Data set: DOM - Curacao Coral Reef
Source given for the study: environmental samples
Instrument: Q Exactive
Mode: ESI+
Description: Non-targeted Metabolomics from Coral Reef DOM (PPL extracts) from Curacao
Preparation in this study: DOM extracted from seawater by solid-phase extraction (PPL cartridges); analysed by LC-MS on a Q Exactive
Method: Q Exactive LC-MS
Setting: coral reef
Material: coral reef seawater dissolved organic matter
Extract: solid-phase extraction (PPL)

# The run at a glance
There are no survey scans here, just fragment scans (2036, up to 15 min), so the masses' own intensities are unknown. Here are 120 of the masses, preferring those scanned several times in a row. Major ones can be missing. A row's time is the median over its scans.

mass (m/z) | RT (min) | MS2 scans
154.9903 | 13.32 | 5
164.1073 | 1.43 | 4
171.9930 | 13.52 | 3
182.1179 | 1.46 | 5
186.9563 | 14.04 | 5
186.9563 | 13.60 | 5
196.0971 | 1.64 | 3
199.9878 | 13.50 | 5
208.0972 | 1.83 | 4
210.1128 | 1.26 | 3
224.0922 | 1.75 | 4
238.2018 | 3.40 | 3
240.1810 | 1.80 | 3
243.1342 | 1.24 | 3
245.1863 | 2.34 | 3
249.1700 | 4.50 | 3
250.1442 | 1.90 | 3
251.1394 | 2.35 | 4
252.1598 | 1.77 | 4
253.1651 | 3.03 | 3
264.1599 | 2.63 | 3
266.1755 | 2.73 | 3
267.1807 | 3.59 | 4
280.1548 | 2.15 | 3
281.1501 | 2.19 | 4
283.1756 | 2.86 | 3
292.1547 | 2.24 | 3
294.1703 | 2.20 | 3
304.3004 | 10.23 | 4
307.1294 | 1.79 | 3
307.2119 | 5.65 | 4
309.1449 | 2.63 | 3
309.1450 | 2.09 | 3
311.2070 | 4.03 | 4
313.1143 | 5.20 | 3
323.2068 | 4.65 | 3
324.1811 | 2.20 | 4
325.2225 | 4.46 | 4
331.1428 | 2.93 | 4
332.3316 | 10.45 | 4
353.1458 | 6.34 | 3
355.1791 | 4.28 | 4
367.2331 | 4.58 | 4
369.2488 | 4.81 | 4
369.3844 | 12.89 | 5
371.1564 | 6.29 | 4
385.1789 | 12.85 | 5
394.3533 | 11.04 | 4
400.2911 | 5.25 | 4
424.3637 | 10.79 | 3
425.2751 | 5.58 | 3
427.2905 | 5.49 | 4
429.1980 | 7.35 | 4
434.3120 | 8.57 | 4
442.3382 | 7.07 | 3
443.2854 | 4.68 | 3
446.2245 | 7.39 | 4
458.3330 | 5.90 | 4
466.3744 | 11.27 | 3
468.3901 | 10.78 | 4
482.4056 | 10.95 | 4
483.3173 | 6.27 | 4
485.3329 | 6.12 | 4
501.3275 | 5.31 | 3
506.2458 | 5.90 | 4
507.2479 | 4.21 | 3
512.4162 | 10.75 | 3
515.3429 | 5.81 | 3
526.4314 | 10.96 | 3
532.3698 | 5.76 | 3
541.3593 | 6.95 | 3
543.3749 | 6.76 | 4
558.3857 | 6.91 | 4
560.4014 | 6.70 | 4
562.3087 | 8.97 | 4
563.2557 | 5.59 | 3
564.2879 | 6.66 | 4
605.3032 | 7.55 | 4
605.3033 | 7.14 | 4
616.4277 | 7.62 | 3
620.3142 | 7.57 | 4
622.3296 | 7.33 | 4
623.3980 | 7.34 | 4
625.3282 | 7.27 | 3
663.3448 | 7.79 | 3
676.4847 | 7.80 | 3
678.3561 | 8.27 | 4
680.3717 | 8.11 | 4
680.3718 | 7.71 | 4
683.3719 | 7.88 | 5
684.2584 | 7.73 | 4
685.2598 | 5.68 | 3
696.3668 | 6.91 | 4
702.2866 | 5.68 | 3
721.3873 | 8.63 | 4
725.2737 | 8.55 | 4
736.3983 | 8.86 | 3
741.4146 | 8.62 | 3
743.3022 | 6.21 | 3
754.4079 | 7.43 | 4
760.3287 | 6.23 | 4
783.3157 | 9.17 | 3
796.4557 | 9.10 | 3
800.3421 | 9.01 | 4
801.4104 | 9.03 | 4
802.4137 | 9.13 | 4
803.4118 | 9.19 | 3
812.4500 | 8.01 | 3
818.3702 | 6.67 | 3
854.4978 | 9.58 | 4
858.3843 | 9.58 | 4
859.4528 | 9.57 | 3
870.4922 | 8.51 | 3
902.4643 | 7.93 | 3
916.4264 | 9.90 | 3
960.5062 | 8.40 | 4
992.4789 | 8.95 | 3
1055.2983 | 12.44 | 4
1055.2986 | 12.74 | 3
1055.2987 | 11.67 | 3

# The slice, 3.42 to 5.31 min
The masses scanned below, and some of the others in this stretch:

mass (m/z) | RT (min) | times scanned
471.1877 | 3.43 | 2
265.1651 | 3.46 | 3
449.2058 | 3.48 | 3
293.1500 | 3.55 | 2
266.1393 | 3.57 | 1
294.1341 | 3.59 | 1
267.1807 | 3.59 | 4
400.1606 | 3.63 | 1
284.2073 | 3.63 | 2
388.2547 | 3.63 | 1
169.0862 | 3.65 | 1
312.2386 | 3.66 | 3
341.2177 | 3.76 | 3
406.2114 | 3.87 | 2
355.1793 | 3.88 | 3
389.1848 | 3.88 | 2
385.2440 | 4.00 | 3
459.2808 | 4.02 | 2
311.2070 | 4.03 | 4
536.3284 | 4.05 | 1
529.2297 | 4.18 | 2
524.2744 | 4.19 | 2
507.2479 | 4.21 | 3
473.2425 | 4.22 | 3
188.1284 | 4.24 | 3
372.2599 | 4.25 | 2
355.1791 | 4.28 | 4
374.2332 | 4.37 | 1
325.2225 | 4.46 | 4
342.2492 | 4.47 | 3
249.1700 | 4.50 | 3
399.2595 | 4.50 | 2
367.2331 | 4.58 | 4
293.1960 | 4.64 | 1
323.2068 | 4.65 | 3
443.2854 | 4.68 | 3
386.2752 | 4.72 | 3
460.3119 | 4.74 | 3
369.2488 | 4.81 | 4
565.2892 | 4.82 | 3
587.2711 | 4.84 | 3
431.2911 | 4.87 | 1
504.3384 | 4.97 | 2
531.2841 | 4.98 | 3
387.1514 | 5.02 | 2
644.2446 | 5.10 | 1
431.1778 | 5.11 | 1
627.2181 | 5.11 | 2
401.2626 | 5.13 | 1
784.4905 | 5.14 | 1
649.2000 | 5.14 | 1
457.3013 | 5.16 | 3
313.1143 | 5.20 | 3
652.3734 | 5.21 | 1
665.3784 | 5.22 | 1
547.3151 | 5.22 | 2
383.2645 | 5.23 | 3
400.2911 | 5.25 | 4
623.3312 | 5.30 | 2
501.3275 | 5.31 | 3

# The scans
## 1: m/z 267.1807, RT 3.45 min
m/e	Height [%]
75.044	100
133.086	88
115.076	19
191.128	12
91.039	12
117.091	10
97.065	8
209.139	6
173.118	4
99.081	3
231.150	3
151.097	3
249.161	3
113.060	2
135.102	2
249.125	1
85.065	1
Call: Ion C12H27O6+, likely [M+H]+ of C12H26O6; structure open.
Fragment ions: 75.044 C3H7O2+ | 91.039 C3H7O3+ | 97.065 C6H9O+ | 115.076 C6H11O2+ | 117.091 C6H13O2+ | 133.086 C6H13O3+ | 191.128 C9H19O4+ | 209.139 C9H21O5+
Chance of each structure for C12H26O6 [M+H]+: 1-[2,3-bis(2-hydroxypropoxy)propoxy]propan-2-ol, CC(O)COCC(COCC(C)O)OCC(C)O: 17% | CC(O)COCC(O)COCC(C)OCC(C)O (in silico): 7% | 3-[2,3-bis(3-hydroxypropoxy)propoxy]propan-1-ol, OCCCOCC(COCCCO)OCCCO: 4% | 2-[2,3-bis(2-hydroxypropoxy)propoxy]propan-1-ol, CC(O)COCC(COC(C)CO)OCC(C)O: 4% | other: 68%

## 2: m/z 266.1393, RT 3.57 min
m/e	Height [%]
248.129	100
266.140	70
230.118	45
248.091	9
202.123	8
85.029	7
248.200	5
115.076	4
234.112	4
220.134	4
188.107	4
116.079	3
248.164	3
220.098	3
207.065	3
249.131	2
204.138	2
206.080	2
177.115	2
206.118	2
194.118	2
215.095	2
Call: Composition C14H20NO4+; not identified further.
Fragment ions: 85.029 C4H5O2+ | 115.076 C6H11O2+ | 202.123 C13H16NO+ | 220.134 C13H18NO2+ | 230.118 C14H16NO2+ | 234.112 C13H16NO3+ | 248.129 C14H18NO3+ | 266.140 C14H20NO4+ precursor

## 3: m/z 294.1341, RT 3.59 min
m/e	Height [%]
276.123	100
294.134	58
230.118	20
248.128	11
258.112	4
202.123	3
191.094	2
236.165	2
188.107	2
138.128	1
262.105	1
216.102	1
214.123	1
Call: Ion C15H20NO5+, likely [M+H]+ of C15H19NO5; structure open.
Fragment ions: 230.118 C14H16NO2+ | 248.128 C14H18NO3+ | 258.112 C15H16NO3+ | 276.123 C15H18NO4+ | 294.134 C15H20NO5+ precursor

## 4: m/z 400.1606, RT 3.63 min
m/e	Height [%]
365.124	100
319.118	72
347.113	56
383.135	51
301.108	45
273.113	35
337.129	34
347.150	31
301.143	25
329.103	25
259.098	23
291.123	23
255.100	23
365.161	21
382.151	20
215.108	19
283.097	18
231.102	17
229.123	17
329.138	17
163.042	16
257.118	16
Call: Composition C18H26NO9+; not identified further.
Fragment ions: 215.108 C14H15O2+ | 229.123 C15H17O2+ | 231.102 C14H15O3+ | 257.118 C16H17O3+ | 259.098 C15H15O4+ | 273.113 C16H17O4+ | 283.097 C17H15O4+ | 291.123 C16H19O5+ | 301.108 C17H17O5+ | 319.118 C17H19O6+ | 329.103 C18H17O6+ | 337.129 C17H21O7+ | 347.113 C18H19O7+ | 365.124 C18H21O8+ | 382.151 C18H24NO8+

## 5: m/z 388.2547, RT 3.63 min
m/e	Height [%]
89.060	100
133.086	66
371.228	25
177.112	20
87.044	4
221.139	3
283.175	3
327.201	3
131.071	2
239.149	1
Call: Octaethylene glycol, OCCOCCOCCOCCOCCOCCOCCOCCO; C16H34O9, [M+NH4]+. No standard was run. Likely class: Organooxygen compounds.
Fragment ions: 87.044 C4H7O2+ | 89.060 C4H9O2+ (piece *CCOCCO) | 133.086 C6H13O3+ (piece *CCOCCOCCO) | 177.112 C8H17O4+ (piece *CCOCCOCCOCCO) | 371.228 C16H35O9+
Chance of each structure for C16H34O9 [M+NH4]+: Octaethylene glycol, OCCOCCOCCOCCOCCOCCOCCOCCO: 91% | other: 9%

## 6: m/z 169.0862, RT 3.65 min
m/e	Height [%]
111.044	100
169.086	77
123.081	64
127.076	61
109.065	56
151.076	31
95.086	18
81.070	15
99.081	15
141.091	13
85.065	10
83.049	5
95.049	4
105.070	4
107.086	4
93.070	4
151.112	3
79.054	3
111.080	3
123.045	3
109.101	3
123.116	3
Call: Composition C9H13O3+; not identified further.
Fragment ions: 81.070 C6H9+ | 83.049 C5H7O+ | 85.065 C5H9O+ | 93.070 C7H9+ | 95.049 C6H7O+ | 95.086 C7H11+ | 99.081 C6H11O+ | 105.070 C8H9+ | 107.086 C8H11+ | 109.065 C7H9O+ | 111.044 C6H7O2+ | 123.081 C8H11O+ | 127.076 C7H11O2+ | 141.091 C8H13O2+ | 151.076 C9H11O2+ | 169.086 C9H13O3+ precursor

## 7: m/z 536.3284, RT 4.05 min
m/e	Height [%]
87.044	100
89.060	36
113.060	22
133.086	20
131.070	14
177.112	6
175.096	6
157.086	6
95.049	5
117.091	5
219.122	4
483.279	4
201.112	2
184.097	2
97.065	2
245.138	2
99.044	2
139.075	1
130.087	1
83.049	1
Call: Ion C22H50NO13+, likely [M+NH4]+ of C22H46O13; structure open. Likely class: Organooxygen compounds.
Fragment ions: 87.044 C4H7O2+ | 89.060 C4H9O2+ | 95.049 C6H7O+ | 113.060 C6H9O2+ | 117.091 C6H13O2+ | 131.070 C6H11O3+ | 133.086 C6H13O3+ | 157.086 C8H13O3+ | 175.096 C8H15O4+ | 177.112 C8H17O4+

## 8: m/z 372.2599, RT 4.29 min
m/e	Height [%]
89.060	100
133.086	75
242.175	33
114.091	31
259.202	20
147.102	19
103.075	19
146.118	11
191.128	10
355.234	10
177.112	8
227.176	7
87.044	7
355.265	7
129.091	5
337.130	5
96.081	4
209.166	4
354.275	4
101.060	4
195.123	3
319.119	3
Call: Ion formula probably C16H38NO8+.
Fragment ions: 87.044 C4H7O2+ | 89.060 C4H9O2+ | 103.075 C5H11O2+ | 129.091 C7H13O2+ | 133.086 C6H13O3+ | 147.102 C7H15O3+ | 177.112 C8H17O4+ | 191.128 C9H19O4+ | 242.175 C13H24NO3+ | 355.234 C16H35O8+

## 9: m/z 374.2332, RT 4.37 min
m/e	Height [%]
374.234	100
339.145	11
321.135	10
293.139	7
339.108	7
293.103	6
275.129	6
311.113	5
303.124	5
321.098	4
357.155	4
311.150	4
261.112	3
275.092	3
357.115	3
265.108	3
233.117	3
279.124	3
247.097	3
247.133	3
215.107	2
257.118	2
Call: Ion formula probably C22H32NO4+.

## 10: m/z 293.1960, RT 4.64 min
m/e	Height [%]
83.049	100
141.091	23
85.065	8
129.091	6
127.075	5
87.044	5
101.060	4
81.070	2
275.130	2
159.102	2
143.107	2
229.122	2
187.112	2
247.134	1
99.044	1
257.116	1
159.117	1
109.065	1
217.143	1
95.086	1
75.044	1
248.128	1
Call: Ion C14H29O6+, likely [M+H]+ of C14H28O6; structure open.
Fragment ions: 83.049 C5H7O+ | 85.065 C5H9O+ | 87.044 C4H7O2+ | 101.060 C5H9O2+ | 127.075 C7H11O2+ | 129.091 C7H13O2+ | 141.091 C8H13O2+

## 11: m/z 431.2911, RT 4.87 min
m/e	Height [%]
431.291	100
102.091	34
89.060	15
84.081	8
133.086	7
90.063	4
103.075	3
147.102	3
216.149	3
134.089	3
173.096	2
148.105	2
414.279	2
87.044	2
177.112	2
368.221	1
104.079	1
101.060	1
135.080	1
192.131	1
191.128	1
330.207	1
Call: Small ions: 147.102 C7H15O3+, 133.086 C6H13O3+, 103.075 C5H11O2+, 102.091 C5H12NO+, 89.060 C4H9O2+, 84.081 C5H10N+. No formula scored well. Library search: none.

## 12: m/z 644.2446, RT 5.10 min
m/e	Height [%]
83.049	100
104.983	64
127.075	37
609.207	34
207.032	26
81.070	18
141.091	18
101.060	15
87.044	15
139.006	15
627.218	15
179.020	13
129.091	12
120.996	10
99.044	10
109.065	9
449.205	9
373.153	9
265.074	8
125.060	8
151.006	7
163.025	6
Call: Neutral losses: NH3 to 627.218, H2O + NH3 to 609.207. Small ions: 141.091 C8H13O2+, 129.091 C7H13O2+, 127.075 C7H11O2+, 125.060 C7H9O2+, 109.065 C7H9O+, 101.060 C5H9O2+, 99.044 C5H7O2+, 87.044 C4H7O2+, 83.049 C5H7O+, 81.070 C6H9+. No formula scored well. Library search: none.

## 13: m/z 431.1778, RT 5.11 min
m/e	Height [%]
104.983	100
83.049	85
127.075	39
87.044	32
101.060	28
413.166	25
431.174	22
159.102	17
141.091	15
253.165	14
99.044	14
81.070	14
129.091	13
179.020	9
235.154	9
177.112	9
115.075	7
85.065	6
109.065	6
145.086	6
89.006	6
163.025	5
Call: Neutral losses: H2O to 413.166. Small ions: 159.102 C8H15O3+, 145.086 C7H13O3+, 141.091 C8H13O2+, 129.091 C7H13O2+, 127.075 C7H11O2+, 115.075 C6H11O2+, 109.065 C7H9O+, 101.060 C5H9O2+, 99.044 C5H7O2+, 87.044 C4H7O2+, 85.065 C5H9O+, 83.049 C5H7O+, 81.070 C6H9+. No formula scored well. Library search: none.

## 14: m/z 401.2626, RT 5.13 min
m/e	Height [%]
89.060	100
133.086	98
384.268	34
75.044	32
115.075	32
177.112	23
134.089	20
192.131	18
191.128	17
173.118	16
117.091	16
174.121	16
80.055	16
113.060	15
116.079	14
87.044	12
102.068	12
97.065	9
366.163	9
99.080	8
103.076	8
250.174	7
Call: Small ions: 173.118 C9H17O3+, 133.086 C6H13O3+, 117.091 C6H13O2+, 115.075 C6H11O2+, 113.060 C6H9O2+, 103.076 C5H11O2+, 99.080 C6H11O+, 97.065 C6H9O+, 89.060 C4H9O2+, 87.044 C4H7O2+, 75.044 C3H7O2+. No formula scored well. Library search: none.

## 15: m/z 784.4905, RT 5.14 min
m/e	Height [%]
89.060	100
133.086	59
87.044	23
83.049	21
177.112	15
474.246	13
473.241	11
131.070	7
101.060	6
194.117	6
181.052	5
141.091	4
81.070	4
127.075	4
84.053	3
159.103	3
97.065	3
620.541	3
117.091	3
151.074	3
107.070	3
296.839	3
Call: [M+NH4]+ of C34H70O18, probably HO-PEG17-OH, OCCOCCOCCOCCOCCOCCOCCOCCOCCOCCOCCOCCOCCOCCOCCOCCOCCO. Likely class: Organooxygen compounds.
Fragment ions: 83.049 C5H7O+ | 87.044 C4H7O2+ | 89.060 C4H9O2+ (piece *CCOCCO) | 101.060 C5H9O2+ | 131.070 C6H11O3+ | 133.086 C6H13O3+ (piece *CCOCCOCCO) | 141.091 C8H13O2+ | 177.112 C8H17O4+ (piece *CCOCCOCCOCCO) | 194.117 C11H16NO2+
Chance of each structure for C34H70O18 [M+NH4]+: HO-PEG17-OH, OCCOCCOCCOCCOCCOCCOCCOCCOCCOCCOCCOCCOCCOCCOCCOCCOCCO: 84% | other: 16%

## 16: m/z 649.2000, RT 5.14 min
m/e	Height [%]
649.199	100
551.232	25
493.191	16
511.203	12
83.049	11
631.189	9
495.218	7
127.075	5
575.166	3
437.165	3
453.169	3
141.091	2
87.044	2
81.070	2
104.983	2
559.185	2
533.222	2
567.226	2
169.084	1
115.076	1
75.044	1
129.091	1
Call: Neutral losses: H2O to 631.189. Small ions: 141.091 C8H13O2+, 127.075 C7H11O2+, 115.076 C6H11O2+, 87.044 C4H7O2+, 83.049 C5H7O+, 81.070 C6H9+, 75.044 C3H7O2+. No formula scored well. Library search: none.

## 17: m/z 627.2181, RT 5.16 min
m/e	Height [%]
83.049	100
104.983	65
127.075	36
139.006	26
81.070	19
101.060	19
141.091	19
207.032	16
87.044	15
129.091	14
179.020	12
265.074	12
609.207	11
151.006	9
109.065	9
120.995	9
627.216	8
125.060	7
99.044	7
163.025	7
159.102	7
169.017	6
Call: Neutral losses: H2O to 609.207. Small ions: 159.102 C8H15O3+, 141.091 C8H13O2+, 129.091 C7H13O2+, 127.075 C7H11O2+, 125.060 C7H9O2+, 109.065 C7H9O+, 101.060 C5H9O2+, 99.044 C5H7O2+, 87.044 C4H7O2+, 83.049 C5H7O+, 81.070 C6H9+. No formula scored well. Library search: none.

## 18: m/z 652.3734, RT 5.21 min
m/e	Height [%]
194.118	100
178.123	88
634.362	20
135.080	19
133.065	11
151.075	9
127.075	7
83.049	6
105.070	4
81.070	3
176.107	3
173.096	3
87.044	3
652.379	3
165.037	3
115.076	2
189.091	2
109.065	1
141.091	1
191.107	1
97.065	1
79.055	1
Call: Neutral losses: H2O to 634.362. Small ions: 151.075 C9H11O2+, 135.080 C9H11O+, 127.075 C7H11O2+, 83.049 C5H7O+. Formula candidates: C31H58NO11S+, score 0.25. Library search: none.

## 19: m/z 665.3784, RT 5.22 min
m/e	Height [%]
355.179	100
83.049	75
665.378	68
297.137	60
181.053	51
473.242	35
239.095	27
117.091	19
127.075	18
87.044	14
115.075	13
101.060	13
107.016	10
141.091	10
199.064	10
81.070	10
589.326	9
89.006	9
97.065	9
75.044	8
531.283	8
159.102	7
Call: Small ions: 159.102 C8H15O3+, 141.091 C8H13O2+, 127.075 C7H11O2+, 117.091 C6H13O2+, 115.075 C6H11O2+, 101.060 C5H9O2+, 97.065 C6H9O+, 87.044 C4H7O2+, 83.049 C5H7O+, 81.070 C6H9+, 75.044 C3H7O2+. Formula candidates: C29H61O14S+, score 0.15. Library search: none.

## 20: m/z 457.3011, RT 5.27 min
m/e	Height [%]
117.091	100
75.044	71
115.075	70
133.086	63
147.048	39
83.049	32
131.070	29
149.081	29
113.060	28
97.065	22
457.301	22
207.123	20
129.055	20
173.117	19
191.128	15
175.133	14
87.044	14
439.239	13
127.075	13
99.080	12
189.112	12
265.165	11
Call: Ion C21H45O10+, likely [M+H]+ of C21H44O10; structure open.
Fragment ions: 75.044 C3H7O2+ | 83.049 C5H7O+ | 87.044 C4H7O2+ | 97.065 C6H9O+ | 99.080 C6H11O+ | 113.060 C6H9O2+ | 115.075 C6H11O2+ | 117.091 C6H13O2+ | 127.075 C7H11O2+ | 129.055 C6H9O3+ | 131.070 C6H11O3+ | 133.086 C6H13O3+ | 149.081 C6H13O4+ | 173.117 C9H17O3+ | 175.133 C9H19O3+ | 189.112 C9H17O4+ | 191.128 C9H19O4+ | 207.123 C9H19O5+ | 265.165 C12H25O6+ | 457.301 C21H45O10+ precursor

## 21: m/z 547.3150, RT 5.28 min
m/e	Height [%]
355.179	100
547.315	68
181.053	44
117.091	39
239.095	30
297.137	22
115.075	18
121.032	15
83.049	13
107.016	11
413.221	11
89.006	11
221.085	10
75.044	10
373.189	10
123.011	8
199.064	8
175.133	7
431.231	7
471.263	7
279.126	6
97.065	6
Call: Small ions: 117.091 C6H13O2+, 115.075 C6H11O2+, 97.065 C6H9O+, 83.049 C5H7O+, 75.044 C3H7O2+. Formula candidates: C24H51O11S+, score 0.15. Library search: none.

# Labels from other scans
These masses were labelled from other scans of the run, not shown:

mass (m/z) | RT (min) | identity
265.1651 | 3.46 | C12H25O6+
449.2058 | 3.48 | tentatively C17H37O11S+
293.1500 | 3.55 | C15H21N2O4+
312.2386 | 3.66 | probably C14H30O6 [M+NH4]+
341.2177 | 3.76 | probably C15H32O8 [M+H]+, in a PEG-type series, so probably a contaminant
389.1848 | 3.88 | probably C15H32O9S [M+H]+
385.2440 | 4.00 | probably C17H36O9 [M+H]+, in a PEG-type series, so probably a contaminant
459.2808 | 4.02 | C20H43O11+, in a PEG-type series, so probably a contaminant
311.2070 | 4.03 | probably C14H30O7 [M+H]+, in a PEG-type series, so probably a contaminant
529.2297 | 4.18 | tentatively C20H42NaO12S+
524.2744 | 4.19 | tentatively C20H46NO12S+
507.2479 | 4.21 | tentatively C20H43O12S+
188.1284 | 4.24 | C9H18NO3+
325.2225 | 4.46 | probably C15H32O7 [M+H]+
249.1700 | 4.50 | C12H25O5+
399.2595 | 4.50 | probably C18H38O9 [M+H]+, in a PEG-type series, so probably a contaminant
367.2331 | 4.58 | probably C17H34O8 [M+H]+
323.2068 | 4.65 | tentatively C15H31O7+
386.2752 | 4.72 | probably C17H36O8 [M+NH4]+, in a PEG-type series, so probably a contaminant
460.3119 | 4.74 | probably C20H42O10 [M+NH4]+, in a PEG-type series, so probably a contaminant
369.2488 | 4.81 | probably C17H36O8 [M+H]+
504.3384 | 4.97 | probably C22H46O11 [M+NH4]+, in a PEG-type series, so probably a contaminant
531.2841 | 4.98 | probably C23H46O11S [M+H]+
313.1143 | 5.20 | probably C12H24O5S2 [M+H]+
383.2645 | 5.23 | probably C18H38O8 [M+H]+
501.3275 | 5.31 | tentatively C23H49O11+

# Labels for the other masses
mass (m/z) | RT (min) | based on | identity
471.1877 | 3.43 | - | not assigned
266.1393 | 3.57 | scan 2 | C14H20NO4+
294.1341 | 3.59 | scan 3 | probably C15H19NO5 [M+H]+
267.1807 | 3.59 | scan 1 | probably C12H26O6 [M+H]+, in a PEG-type series, so probably a contaminant
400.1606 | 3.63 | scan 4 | C18H26NO9+
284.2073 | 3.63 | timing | probably [M+NH4]+ of the molecule that gives 267.1807 (C12H26O6), in a PEG-type series, so probably a contaminant
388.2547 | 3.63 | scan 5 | Octaethylene glycol, C16H34O9 [M+NH4]+, usually a lab contaminant
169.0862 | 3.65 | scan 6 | C9H13O3+
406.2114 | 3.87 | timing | probably [M+NH4]+ of the molecule that gives 389.1848 (C15H32O9S)
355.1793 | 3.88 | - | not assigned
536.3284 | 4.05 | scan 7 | probably C22H46O13 [M+NH4]+
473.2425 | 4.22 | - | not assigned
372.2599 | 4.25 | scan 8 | tentatively C16H38NO8+, in a PEG-type series, so probably a contaminant
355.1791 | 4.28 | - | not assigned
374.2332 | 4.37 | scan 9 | tentatively C22H32NO4+
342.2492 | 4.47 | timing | probably [M+NH4]+ of the molecule that gives 325.2225 (C15H32O7)
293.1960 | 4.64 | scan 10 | probably C14H28O6 [M+H]+
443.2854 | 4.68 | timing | probably [M+H]+ of the molecule that gives 460.3119 (C20H42O10), in a PEG-type series, so probably a contaminant
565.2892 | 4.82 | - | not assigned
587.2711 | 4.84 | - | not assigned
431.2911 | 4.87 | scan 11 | not assigned
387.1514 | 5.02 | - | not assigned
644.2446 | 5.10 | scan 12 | not assigned
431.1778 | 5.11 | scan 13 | not assigned
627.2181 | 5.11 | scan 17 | not assigned
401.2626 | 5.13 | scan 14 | not assigned
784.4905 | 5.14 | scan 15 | likely HO-PEG17-OH, C34H70O18 [M+NH4]+, usually a lab contaminant
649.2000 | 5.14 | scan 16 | not assigned
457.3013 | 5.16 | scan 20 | probably C21H44O10 [M+H]+
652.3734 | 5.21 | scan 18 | not assigned
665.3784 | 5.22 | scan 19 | not assigned
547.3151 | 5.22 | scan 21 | not assigned
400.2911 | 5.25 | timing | probably [M+NH4]+ of the molecule that gives 383.2645 (C18H38O8)
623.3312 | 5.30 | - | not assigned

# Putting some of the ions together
- At 3.59 min, 2 masses probably come from one molecule, C12H26O6, in a PEG-type series, so probably a contaminant: 267.1807 [M+H]+ and 284.2073 [M+NH4]+.
- At 3.88 min, 2 masses probably come from one molecule, C15H32O9S: 389.1848 [M+H]+ and 406.2114 [M+NH4]+.
- At 4.46 min, 2 masses probably come from one molecule, C15H32O7: 325.2225 [M+H]+ and 342.2492 [M+NH4]+.
- At 4.74 min, 2 masses probably come from one molecule, C20H42O10, in a PEG-type series, so probably a contaminant: 460.3119 [M+NH4]+ and 443.2854 [M+H]+.
- At 5.23 min, 2 masses probably come from one molecule, C18H38O8: 383.2645 [M+H]+ and 400.2911 [M+NH4]+.